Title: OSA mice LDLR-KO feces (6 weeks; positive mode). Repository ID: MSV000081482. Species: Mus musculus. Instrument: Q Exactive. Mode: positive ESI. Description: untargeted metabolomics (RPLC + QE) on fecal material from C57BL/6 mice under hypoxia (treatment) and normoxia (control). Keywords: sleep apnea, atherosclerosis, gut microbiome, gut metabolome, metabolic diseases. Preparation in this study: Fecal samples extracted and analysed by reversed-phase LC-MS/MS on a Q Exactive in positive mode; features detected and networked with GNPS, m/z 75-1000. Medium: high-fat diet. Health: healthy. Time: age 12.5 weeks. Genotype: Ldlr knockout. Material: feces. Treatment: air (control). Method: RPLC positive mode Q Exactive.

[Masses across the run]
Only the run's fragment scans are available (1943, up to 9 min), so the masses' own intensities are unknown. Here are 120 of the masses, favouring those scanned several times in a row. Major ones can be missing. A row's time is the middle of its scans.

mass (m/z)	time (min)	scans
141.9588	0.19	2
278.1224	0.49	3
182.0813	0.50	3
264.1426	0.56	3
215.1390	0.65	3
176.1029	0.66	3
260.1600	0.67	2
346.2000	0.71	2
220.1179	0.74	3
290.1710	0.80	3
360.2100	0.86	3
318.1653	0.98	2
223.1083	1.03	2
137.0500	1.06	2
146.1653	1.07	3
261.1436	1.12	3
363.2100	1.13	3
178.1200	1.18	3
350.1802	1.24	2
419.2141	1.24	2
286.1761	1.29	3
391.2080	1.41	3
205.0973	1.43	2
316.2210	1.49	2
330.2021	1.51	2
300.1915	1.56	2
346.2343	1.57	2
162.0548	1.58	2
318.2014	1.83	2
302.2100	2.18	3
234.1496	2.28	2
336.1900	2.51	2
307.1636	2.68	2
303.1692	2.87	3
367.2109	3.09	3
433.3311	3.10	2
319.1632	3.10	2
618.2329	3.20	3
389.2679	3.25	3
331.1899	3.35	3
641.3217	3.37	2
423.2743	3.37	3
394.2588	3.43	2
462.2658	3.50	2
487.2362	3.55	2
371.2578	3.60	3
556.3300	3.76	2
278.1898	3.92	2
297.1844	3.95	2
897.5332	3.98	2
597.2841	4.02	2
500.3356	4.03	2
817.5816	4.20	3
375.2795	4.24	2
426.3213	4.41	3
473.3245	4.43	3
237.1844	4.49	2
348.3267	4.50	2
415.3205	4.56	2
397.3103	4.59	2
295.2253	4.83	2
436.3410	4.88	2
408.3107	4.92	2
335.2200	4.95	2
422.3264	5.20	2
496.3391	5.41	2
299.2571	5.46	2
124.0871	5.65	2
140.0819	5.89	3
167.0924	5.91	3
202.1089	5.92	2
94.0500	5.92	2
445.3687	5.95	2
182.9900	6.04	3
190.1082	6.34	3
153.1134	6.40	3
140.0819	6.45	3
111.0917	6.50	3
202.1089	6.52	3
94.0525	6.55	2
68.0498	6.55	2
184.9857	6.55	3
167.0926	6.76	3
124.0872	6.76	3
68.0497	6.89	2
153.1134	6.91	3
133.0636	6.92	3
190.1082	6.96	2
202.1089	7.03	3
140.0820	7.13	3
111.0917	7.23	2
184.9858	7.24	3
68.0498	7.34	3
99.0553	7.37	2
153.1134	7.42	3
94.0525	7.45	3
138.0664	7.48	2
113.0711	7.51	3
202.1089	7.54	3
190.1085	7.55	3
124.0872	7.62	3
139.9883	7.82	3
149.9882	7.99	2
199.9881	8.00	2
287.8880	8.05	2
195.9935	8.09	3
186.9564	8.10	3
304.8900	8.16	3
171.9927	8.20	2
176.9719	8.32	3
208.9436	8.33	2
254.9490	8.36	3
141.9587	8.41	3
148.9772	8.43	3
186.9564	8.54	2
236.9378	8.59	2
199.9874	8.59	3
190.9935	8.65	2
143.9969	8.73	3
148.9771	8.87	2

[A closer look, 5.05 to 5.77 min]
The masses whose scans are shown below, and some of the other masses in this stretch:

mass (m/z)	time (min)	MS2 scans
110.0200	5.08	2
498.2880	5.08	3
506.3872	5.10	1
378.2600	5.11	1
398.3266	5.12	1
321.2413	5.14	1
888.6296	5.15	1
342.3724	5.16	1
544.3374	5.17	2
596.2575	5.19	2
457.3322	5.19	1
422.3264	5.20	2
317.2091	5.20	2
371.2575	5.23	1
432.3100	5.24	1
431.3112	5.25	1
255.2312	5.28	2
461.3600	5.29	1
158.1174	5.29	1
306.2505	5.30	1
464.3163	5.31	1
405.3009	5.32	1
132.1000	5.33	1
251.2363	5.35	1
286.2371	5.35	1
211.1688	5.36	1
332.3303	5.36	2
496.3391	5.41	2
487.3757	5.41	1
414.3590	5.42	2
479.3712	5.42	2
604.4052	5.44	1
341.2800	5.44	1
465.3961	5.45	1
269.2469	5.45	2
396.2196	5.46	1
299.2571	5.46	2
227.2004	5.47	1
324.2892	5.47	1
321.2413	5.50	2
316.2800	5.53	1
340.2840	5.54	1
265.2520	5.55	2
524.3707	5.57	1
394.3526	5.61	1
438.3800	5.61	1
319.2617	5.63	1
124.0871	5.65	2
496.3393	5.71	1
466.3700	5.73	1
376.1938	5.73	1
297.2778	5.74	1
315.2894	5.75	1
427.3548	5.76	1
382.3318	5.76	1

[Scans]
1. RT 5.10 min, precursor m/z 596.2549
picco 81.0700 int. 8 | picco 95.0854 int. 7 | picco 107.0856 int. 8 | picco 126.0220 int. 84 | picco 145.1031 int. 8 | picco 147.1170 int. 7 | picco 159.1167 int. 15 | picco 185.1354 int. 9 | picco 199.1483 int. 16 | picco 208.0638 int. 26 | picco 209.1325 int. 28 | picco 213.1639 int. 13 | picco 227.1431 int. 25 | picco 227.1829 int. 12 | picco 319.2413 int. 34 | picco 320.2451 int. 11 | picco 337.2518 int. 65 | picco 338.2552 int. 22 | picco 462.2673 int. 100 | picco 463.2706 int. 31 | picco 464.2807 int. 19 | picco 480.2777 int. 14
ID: [M+H]+ of C26H45NO10S2; a weak lead is 3-Sulfocholyltaurine, CC(CCC(=O)NCCS(=O)(=O)O)C1CCC2C3C(O)CC4CC(OS(=O)(=O)O)CCC4(C)C3CC(O)C12C or something close to it. Likely class: Steroids and steroid derivatives.
Ranked candidates for C26H45NO10S2 [M+H]+:
  3-Sulfocholyltaurine, CC(CCC(=O)NCCS(=O)(=O)O)C1CCC2C3C(O)CC4CC(OS(=O)(=O)O)CCC4(C)C3CC(O)C12C: 0.17
  CC(CCC(=O)NCCS(=O)(=O)O)C1CCC2C3C(OS(=O)(=O)O)CC4CC(O)CCC4(C)C3CC(O)C12C: 0.09
  CC(CCC(=O)NCCS(=O)(=O)O)C1CCC2C3C(OS(=O)(=O)O)C(O)C4CC(O)CCC4(C)C3CCC12C: 0.05
  something else: 0.69
Assigned peaks:
  480.2777 C22H42NO10+
  462.2673 C22H40NO9+
  337.2518 C24H33O+
  319.2413 C24H31+
  227.1829 C14H27S+
  227.1431 C16H19O+
  213.1639 C16H21+
  209.1325 C16H17+
  208.0638 C7H14NO4S+
  199.1483 C15H19+
  185.1354 C11H21S+
  159.1167 C12H15+
  147.1170 C11H15+
  126.0220 C2H8NO3S+
  107.0856 C8H11+
  95.0854 C7H11+
  81.0700 C6H9+

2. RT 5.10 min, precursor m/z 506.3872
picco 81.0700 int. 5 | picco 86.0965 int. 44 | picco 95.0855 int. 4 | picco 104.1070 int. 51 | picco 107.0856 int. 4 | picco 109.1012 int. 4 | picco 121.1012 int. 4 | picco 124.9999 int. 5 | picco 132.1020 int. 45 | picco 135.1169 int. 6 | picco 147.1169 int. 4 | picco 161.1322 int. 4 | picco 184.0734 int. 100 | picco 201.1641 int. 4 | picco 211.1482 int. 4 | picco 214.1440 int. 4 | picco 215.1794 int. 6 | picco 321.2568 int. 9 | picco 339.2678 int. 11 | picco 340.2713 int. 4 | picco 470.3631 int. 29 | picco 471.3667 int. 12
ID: By mass alone: 135.1169 C10H15+, 104.1070 C5H14NO+, 86.0965 C5H12N+. Often a marker: 104.1070 (choline); isomers are possible. No formula scored well. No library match.

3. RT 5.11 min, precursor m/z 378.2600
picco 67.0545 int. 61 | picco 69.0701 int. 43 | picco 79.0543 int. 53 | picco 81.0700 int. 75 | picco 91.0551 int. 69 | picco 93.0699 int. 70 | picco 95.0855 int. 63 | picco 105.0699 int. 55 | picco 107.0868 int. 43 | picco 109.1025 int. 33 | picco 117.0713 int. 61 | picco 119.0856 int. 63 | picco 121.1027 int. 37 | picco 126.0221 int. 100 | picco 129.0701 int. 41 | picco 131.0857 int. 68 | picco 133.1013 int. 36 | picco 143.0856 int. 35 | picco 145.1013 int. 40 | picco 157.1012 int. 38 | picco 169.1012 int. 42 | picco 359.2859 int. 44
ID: Ion formula C22H36NO4+; adduct and structure open.
Assigned peaks:
  169.1012 C13H13+
  157.1012 C12H13+
  145.1013 C11H13+
  143.0856 C11H11+
  133.1013 C10H13+
  131.0857 C10H11+
  129.0701 C10H9+
  119.0856 C9H11+
  105.0699 C8H9+
  95.0855 C7H11+
  93.0699 C7H9+
  91.0551 C7H7+
  81.0700 C6H9+
  79.0543 C6H7+
  69.0701 C5H9+
  67.0545 C5H7+

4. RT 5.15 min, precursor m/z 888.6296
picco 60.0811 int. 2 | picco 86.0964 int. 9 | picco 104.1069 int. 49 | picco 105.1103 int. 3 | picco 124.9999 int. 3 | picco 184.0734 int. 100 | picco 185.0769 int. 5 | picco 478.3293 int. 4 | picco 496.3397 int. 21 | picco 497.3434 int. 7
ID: C48H91NO11P+; most likely C48H90NO11P as [M+H]+. No structure assigned.
Ranked candidates for C48H90NO11P [M+H]+:
  CCCCCCCCCCCCCCCCCCCC(=O)OCC(COP(=O)([O-])OCC[N+](C)(C)C)OC(=O)CCCCCCC1C(O)CC(=O)C1C=CC(O)CCCCC: 0.04
  CCCCCCCCCCCCCCCCCCCC(=O)OC(COC(=O)CCCCCCC1C(O)CC(=O)C1C=CC(O)CCCCC)COP(=O)([O-])OCC[N+](C)(C)C: 0.04
  CCCCCCCCCCCCCCCC(=O)OCC(COP(=O)([O-])OCC[N+](C)(C)C)OC(=O)CCCCCCCCCCC1C(=O)CC(O)C1C=CC(O)CCCCC (in silico): 0.03
  something else: 0.89
Assigned peaks:
  496.3397 C24H51NO7P+
  184.0734 C5H15NO4P+
  104.1069 C5H14NO+
  86.0964 C5H12N+

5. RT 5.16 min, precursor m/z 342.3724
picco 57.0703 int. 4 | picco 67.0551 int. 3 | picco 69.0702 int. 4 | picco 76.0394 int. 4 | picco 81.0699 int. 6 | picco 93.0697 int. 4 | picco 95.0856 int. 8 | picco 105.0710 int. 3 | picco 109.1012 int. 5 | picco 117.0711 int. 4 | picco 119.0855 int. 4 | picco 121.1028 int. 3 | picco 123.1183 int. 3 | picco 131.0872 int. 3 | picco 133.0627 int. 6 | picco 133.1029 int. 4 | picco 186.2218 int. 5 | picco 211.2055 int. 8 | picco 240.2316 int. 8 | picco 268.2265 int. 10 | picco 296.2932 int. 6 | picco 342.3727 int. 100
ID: Tentative composition C22H48NO+. This spectrum alone may not be enough to confirm it.

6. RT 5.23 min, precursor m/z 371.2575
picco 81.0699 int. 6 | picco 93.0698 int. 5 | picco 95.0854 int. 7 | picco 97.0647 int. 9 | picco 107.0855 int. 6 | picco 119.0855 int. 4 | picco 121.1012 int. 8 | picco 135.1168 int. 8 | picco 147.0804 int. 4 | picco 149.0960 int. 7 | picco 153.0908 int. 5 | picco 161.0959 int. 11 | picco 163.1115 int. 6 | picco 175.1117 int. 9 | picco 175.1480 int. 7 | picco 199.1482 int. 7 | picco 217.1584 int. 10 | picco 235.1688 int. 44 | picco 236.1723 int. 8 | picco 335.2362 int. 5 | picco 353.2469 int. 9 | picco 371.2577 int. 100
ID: Likely 3-oxochola-4,6-dien-24-oate, CC(CCC(=O)O)C1CCC2C3C=CC4=CC(=O)CCC4(C)C3CCC12C (C24H34O3, [M+H]+). Likely class: Steroids and steroid derivatives.
Ranked candidates for C24H34O3 [M+H]+:
  3-oxochola-4,6-dien-24-oate, CC(CCC(=O)O)C1CCC2C3C=CC4=CC(=O)CCC4(C)C3CCC12C: 0.86
  C=CCC1CC2=CC(=O)CCC2(C)C2CCC3(C)C(CC(=O)O)CCC3C12: 0.03
  something else: 0.11
Assigned peaks:
  371.2577 C24H35O3+ (precursor)
  353.2469 C24H33O2+ loss of H2O
  335.2362 C24H31O+ loss of 2 H2O
  235.1688 C15H23O2+
  217.1584 C15H21O+
  199.1482 C15H19+
  175.1480 C13H19+
  175.1117 C12H15O+
  163.1115 C11H15O+
  161.0959 C11H13O+
  153.0908 C9H13O2+
  149.0960 C10H13O+
  147.0804 C10H11O+
  135.1168 C10H15+
  121.1012 C9H13+
  119.0855 C9H11+
  107.0855 C8H11+
  97.0647 C6H9O+
  95.0854 C7H11+
  93.0698 C7H9+
  81.0699 C6H9+

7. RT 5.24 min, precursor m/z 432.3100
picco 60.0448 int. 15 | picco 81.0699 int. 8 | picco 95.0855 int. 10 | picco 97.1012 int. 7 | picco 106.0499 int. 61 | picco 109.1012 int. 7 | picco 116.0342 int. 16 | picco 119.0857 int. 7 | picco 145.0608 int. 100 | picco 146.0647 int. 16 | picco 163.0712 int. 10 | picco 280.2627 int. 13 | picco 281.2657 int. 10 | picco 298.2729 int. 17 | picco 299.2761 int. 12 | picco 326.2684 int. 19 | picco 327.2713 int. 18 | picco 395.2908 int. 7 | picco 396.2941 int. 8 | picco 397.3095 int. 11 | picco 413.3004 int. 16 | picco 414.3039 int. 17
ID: By mass alone: 119.0857 C9H11+, 116.0342 C4H6NO3+, 109.1012 C8H13+, 106.0499 C3H8NO3+, 97.1012 C7H13+, 95.0855 C7H11+, 81.0699 C6H9+, 60.0448 C2H6NO+. No formula scored well. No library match.

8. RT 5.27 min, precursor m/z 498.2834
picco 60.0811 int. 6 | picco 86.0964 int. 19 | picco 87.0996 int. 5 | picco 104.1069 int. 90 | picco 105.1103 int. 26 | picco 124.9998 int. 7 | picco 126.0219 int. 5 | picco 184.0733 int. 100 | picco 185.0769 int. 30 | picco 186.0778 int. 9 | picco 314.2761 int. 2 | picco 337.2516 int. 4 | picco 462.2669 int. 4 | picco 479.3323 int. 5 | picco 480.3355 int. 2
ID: By mass alone: 104.1069 C5H14NO+, 86.0964 C5H12N+, 60.0811 C3H10N+. Often a marker: 104.1069 (choline); isomers are possible. No formula scored well. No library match.

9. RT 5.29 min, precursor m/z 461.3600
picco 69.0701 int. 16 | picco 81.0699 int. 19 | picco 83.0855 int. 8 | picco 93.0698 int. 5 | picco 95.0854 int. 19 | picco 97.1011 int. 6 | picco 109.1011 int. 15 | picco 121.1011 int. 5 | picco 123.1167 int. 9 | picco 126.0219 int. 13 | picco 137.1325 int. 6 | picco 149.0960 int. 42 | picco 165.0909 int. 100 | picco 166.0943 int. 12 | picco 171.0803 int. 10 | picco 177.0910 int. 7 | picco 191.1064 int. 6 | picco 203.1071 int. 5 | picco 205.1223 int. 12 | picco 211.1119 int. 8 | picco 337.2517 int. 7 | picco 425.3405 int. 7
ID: C29H49O4+; most likely C29H48O4 as [M+H]+. No structure assigned. Likely class: Prenol lipids.
Ranked candidates for C29H48O4 [M+H]+:
  13'-carboxy-alpha-tocopherol, Cc1c(C)c2c(c(C)c1O)CCC(C)(CCCC(C)CCCC(C)CCCC(C)C(=O)O)O2: 0.25
  CC(=CCCC(C)(O)CCc1c(C)c(O)c(C)c(C)c1O)CCC=C(C)CCCC(C)(C)O: 0.04
  something else: 0.71
Assigned peaks:
  425.3405 C29H45O2+ loss of 2 H2O
  211.1119 C15H15O+
  205.1223 C13H17O2+
  203.1071 C13H15O2+
  191.1064 C12H15O2+
  177.0910 C11H13O2+
  171.0803 C12H11O+
  165.0909 C10H13O2+
  149.0960 C10H13O+
  137.1325 C10H17+
  123.1167 C9H15+
  121.1011 C9H13+
  109.1011 C8H13+
  97.1011 C7H13+
  95.0854 C7H11+
  93.0698 C7H9+
  83.0855 C6H11+
  81.0699 C6H9+
  69.0701 C5H9+

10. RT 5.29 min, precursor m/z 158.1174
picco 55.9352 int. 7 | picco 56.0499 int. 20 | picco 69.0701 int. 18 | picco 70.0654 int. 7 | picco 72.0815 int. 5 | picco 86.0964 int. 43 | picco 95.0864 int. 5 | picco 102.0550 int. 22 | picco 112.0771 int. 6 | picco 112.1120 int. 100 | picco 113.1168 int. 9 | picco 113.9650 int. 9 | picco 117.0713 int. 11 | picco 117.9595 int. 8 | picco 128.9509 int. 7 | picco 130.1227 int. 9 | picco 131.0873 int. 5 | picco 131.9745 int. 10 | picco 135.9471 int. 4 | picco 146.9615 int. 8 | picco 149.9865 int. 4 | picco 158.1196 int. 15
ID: C8H16NO2+; most likely C8H15NO2 as [M+H]+. No structure assigned.
Ranked candidates for C8H15NO2 [M+H]+:
  2-methyl-4-(2-methylpropyl)-1,3-oxazolidin-5-one, CC(C)CC1NC(C)OC1=O: 0.09
  2-(ethenylamino)-4-methylpentanoic acid, C=CNC(CC(C)C)C(=O)O: 0.05
  something else: 0.86
Assigned peaks:
  130.1227 C7H16NO+ loss of CO
  112.1120 C7H14N+ loss of CH2O2
  102.0550 C4H8NO2+ loss of C4H8
  95.0864 C7H11+ loss of CH5NO2
  86.0964 C5H12N+ loss of C3H4O2
  72.0815 C4H10N+ loss of C4H6O2
  70.0654 C4H8N+ loss of C4H8O2
  69.0701 C5H9+ loss of C3H7NO2
  56.0499 C3H6N+

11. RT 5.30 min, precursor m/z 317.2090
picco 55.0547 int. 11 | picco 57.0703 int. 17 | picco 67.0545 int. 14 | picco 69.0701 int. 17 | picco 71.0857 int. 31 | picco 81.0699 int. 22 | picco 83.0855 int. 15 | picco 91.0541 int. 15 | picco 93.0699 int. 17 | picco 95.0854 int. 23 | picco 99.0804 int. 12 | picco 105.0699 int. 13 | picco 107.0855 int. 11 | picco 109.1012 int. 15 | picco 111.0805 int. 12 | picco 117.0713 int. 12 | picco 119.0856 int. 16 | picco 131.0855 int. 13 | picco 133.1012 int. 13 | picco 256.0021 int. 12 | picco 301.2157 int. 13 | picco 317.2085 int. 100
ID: C18H30NaO3+; most likely C18H30O3 as [M+Na]+. No structure assigned.
Assigned peaks:
  317.2085 C18H30NaO3+ (precursor)
  133.1012 C10H13+
  131.0855 C10H11+
  119.0856 C9H11+
  111.0805 C7H11O+
  109.1012 C8H13+
  107.0855 C8H11+
  105.0699 C8H9+
  99.0804 C6H11O+
  95.0854 C7H11+
  93.0699 C7H9+
  91.0541 C7H7+
  83.0855 C6H11+
  81.0699 C6H9+
  71.0857 C5H11+
  69.0701 C5H9+
  67.0545 C5H7+
  57.0703 C4H9+
  55.0547 C4H7+

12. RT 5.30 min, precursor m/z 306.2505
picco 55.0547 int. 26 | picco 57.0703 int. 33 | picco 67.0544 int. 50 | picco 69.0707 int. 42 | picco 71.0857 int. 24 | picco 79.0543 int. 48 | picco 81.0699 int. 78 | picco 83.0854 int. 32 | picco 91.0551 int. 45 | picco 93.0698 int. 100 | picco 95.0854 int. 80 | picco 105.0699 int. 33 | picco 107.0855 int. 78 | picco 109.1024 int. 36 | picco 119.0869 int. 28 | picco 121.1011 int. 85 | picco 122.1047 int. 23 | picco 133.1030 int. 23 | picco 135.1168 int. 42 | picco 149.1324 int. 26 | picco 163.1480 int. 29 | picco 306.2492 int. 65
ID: By mass alone: 105.0699 C8H9+, 95.0854 C7H11+, 93.0698 C7H9+, 91.0551 C7H7+, 83.0854 C6H11+, 81.0699 C6H9+, 79.0543 C6H7+, 71.0857 C5H11+, 69.0707 C5H9+, 67.0544 C5H7+, 57.0703 C4H9+, 55.0547 C4H7+. Often a marker: 91.0551 (benzyl or tropylium); isomers are possible. No formula scored well. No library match.

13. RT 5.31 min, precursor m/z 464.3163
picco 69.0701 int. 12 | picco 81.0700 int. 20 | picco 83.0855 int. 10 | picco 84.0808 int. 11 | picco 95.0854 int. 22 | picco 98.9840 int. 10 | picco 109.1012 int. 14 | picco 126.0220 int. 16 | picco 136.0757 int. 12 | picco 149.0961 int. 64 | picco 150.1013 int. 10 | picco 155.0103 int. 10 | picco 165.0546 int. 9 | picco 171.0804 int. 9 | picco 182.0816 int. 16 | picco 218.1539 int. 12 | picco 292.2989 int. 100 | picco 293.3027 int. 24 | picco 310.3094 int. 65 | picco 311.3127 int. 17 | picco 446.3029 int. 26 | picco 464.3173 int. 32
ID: Likely the lipid LPE O-18:2 (C23H46NO6P, [M+H]+).
Assigned peaks:
  464.3173 C23H47NO6P+ (precursor)
  446.3029 C23H45NO5P+ loss of H2O
  310.3094 C20H40NO+
  292.2989 C20H38N+
  218.1539 C14H20NO+
  182.0816 C9H12NO3+
  171.0804 C12H11O+
  165.0546 C9H9O3+
  155.0103 C3H8O5P+
  149.0961 C10H13O+
  136.0757 C8H10NO+
  109.1012 C8H13+
  98.9840 H4O4P+
  95.0854 C7H11+
  84.0808 C5H10N+
  83.0855 C6H11+
  81.0700 C6H9+
  69.0701 C5H9+

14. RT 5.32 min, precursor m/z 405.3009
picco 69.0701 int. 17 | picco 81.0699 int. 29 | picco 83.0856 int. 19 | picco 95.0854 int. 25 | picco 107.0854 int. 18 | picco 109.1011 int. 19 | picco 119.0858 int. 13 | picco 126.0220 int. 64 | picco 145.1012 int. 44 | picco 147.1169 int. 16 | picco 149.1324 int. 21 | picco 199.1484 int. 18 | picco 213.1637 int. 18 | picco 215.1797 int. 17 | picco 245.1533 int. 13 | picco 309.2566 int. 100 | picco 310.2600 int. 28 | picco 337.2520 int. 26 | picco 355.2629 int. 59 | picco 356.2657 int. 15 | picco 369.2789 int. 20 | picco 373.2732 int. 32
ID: Likely methyl (3alpha)-3-hydroxy-12-oxocholan-24-oate, COC(=O)CCC(C)C1CCC2C3CCC4CC(O)CCC4(C)C3CC(=O)C12C or a close isomer (C25H40O4, [M+H]+). Likely class: Steroids and steroid derivatives.
Ranked candidates for C25H40O4 [M+H]+:
  methyl (3alpha)-3-hydroxy-12-oxocholan-24-oate, COC(=O)CCC(C)C1CCC2C3CCC4CC(O)CCC4(C)C3CC(=O)C12C: 0.19
  COC(=O)CCC(C)C1CCC2C3CCC4CCCCC4(C)C3C(O)C(=O)C12C: 0.05
  COC1CCC2(C)C(CCC3C2CC(=O)C2(C)C(C(C)CCC(=O)O)CCC32)C1: 0.05
  something else: 0.71
Assigned peaks:
  373.2732 C24H37O3+ loss of CH4O
  369.2789 C25H37O2+ loss of 2 H2O
  355.2629 C24H35O2+
  337.2520 C24H33O+
  309.2566 C23H33+
  245.1533 C16H21O2+
  215.1797 C16H23+
  213.1637 C16H21+
  199.1484 C15H19+
  149.1324 C11H17+
  147.1169 C11H15+
  145.1012 C11H13+
  119.0858 C9H11+
  109.1011 C8H13+
  107.0854 C8H11+
  95.0854 C7H11+
  83.0856 C6H11+
  81.0699 C6H9+
  69.0701 C5H9+

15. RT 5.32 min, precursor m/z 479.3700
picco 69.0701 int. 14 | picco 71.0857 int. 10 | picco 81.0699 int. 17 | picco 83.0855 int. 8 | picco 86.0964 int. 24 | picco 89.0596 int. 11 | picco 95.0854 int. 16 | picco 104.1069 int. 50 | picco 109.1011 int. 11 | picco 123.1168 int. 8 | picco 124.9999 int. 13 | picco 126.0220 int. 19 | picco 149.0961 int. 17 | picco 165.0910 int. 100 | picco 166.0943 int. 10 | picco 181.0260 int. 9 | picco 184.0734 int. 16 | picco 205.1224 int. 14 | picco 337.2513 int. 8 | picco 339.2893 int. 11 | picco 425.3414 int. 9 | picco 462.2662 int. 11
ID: By mass alone: 123.1168 C9H15+, 109.1011 C8H13+, 104.1069 C5H14NO+, 95.0854 C7H11+, 89.0596 C4H9O2+, 86.0964 C5H12N+, 83.0855 C6H11+, 81.0699 C6H9+, 71.0857 C5H11+, 69.0701 C5H9+. Often a marker: 104.1069 (choline); isomers are possible. No formula scored well. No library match.

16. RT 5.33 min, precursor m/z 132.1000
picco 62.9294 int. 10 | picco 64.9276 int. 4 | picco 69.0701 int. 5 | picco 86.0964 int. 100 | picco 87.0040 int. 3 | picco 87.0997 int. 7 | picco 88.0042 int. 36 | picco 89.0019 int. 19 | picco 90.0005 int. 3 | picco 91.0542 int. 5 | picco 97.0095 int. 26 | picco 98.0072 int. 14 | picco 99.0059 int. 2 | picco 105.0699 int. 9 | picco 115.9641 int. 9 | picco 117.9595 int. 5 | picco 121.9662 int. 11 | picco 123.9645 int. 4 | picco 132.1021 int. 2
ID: By mass alone: 86.0964 C5H12N+. Often a marker: 86.0964 (leucine or isoleucine immonium); isomers are possible. No formula scored well. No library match.

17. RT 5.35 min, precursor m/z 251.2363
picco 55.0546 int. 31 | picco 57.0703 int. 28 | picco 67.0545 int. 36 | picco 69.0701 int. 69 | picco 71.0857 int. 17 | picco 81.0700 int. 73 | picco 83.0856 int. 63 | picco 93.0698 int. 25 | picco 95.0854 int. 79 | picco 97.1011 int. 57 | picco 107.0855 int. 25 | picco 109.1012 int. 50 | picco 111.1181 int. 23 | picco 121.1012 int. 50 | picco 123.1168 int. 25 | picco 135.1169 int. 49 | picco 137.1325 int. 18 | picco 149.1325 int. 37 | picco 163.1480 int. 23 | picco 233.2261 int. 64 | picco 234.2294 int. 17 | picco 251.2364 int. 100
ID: Ion formula C17H31O+; adduct and structure open.
Assigned peaks:
  251.2364 C17H31O+ (precursor)
  233.2261 C17H29+ loss of H2O
  163.1480 C12H19+ loss of C5H12O
  149.1325 C11H17+
  137.1325 C10H17+
  135.1169 C10H15+
  123.1168 C9H15+
  121.1012 C9H13+
  109.1012 C8H13+
  107.0855 C8H11+
  97.1011 C7H13+
  95.0854 C7H11+
  93.0698 C7H9+
  83.0856 C6H11+
  81.0700 C6H9+
  71.0857 C5H11+
  69.0701 C5H9+
  67.0545 C5H7+
  57.0703 C4H9+
  55.0546 C4H7+

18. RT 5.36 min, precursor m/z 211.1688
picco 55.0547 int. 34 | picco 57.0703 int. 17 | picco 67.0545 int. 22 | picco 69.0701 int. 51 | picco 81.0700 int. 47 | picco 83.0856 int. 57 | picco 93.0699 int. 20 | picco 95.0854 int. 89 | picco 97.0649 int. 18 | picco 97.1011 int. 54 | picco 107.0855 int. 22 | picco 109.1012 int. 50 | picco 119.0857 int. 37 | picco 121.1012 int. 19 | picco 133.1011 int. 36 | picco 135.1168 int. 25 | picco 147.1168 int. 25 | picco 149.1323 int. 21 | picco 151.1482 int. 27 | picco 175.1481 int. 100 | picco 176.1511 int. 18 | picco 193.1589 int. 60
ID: Ion formula C13H23O2+; adduct and structure open.
Assigned peaks:
  193.1589 C13H21O+ loss of H2O
  175.1481 C13H19+ loss of 2 H2O
  151.1482 C11H19+ loss of C2H4O2
  149.1323 C11H17+ loss of C2H6O2
  147.1168 C11H15+
  135.1168 C10H15+ loss of C3H8O2
  133.1011 C10H13+
  121.1012 C9H13+ loss of C4H10O2
  109.1012 C8H13+
  107.0855 C8H11+
  97.1011 C7H13+
  97.0649 C6H9O+
  95.0854 C7H11+
  93.0699 C7H9+
  83.0856 C6H11+
  81.0700 C6H9+
  69.0701 C5H9+
  67.0545 C5H7+
  57.0703 C4H9+
  55.0547 C4H7+

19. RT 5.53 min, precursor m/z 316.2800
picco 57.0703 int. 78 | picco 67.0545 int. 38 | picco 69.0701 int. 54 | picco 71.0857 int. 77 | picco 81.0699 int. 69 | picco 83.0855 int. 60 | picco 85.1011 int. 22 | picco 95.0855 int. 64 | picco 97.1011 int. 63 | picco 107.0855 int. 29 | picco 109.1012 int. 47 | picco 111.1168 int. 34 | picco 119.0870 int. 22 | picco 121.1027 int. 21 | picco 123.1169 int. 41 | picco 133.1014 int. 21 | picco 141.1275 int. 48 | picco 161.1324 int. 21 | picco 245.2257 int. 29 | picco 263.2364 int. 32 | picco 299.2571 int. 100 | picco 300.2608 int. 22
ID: By mass alone: 111.1168 C8H15+, 109.1012 C8H13+, 107.0855 C8H11+, 97.1011 C7H13+, 95.0855 C7H11+, 85.1011 C6H13+, 83.0855 C6H11+, 81.0699 C6H9+, 71.0857 C5H11+, 69.0701 C5H9+, 67.0545 C5H7+, 57.0703 C4H9+. No formula scored well. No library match.

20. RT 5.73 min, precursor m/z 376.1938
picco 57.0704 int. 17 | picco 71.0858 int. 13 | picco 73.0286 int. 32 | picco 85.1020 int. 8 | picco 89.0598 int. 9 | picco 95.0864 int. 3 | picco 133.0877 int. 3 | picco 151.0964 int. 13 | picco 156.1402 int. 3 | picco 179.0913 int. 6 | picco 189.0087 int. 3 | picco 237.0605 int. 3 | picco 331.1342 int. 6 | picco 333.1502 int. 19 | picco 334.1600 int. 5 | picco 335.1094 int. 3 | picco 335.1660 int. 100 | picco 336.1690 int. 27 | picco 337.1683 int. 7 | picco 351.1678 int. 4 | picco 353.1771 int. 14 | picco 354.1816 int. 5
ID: By mass alone: 89.0598 C4H9O2+, 85.1020 C6H13+, 73.0286 C3H5O2+, 71.0858 C5H11+, 57.0704 C4H9+. No formula scored well. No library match.

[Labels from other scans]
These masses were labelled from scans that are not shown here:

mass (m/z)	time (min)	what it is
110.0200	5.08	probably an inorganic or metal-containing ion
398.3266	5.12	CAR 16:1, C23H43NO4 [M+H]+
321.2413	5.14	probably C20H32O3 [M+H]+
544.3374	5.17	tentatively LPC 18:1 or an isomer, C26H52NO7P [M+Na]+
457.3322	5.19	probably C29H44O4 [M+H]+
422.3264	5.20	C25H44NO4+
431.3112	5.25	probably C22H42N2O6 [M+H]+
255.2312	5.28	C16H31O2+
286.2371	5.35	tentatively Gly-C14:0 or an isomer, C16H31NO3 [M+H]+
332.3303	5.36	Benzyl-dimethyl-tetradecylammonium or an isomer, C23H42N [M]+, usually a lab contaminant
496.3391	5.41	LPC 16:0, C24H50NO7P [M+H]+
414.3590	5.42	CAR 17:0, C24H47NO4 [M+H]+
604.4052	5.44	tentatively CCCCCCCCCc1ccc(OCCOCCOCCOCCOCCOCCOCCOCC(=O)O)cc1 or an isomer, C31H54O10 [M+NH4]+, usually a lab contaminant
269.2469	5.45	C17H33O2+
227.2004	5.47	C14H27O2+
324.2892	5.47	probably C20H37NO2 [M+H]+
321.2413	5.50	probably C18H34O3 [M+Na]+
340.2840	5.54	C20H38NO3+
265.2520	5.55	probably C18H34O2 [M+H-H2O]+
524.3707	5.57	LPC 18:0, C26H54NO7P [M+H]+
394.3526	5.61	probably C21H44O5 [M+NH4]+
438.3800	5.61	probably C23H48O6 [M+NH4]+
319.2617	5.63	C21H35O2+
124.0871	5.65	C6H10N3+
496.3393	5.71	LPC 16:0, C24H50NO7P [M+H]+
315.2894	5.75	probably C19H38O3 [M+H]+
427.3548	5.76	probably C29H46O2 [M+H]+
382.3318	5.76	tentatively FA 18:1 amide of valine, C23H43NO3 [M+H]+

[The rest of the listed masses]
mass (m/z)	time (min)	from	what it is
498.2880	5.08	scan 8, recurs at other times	no label (perhaps background, or a peak's tail)
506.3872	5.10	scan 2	no label
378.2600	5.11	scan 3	C22H36NO4+
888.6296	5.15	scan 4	probably C48H90NO11P [M+H]+
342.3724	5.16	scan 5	tentatively C22H48NO+
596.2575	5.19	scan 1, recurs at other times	tentatively 3-Sulfocholyltaurine or an isomer, C26H45NO10S2 [M+H]+ (perhaps background, or a peak's tail)
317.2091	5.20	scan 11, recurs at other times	probably C18H30O3 [M+Na]+ (perhaps background, or a peak's tail)
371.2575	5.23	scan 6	likely 3-oxochola-4,6-dien-24-oate, C24H34O3 [M+H]+
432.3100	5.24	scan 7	no label
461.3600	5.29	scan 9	probably C29H48O4 [M+H]+
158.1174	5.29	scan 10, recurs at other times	probably C8H15NO2 [M+H]+ (perhaps background, or a peak's tail)
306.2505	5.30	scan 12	no label
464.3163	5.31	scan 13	likely LPE O-18:2, C23H46NO6P [M+H]+
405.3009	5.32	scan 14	likely methyl (3alpha)-3-hydroxy-12-oxocholan-24-oate or an isomer, C25H40O4 [M+H]+
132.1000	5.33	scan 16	no label
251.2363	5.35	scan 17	C17H31O+
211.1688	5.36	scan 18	C13H23O2+
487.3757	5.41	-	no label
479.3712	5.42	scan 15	no label
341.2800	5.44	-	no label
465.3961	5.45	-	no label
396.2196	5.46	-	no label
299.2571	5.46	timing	probably [M+H]+ of the molecule that gives 321.2413 (C18H34O3)
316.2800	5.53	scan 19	no label
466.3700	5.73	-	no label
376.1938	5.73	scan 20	no label
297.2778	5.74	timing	probably [M+H-H2O]+ of the molecule that gives 315.2894 (C19H38O3)

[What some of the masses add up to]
- At 5.50 min, 2 masses probably come from one molecule, C18H34O3: 321.2413 [M+Na]+ and 299.2571 [M+H]+.
- At 5.75 min, 2 masses probably come from one molecule, C19H38O3: 315.2894 [M+H]+ and 297.2778 [M+H-H2O]+.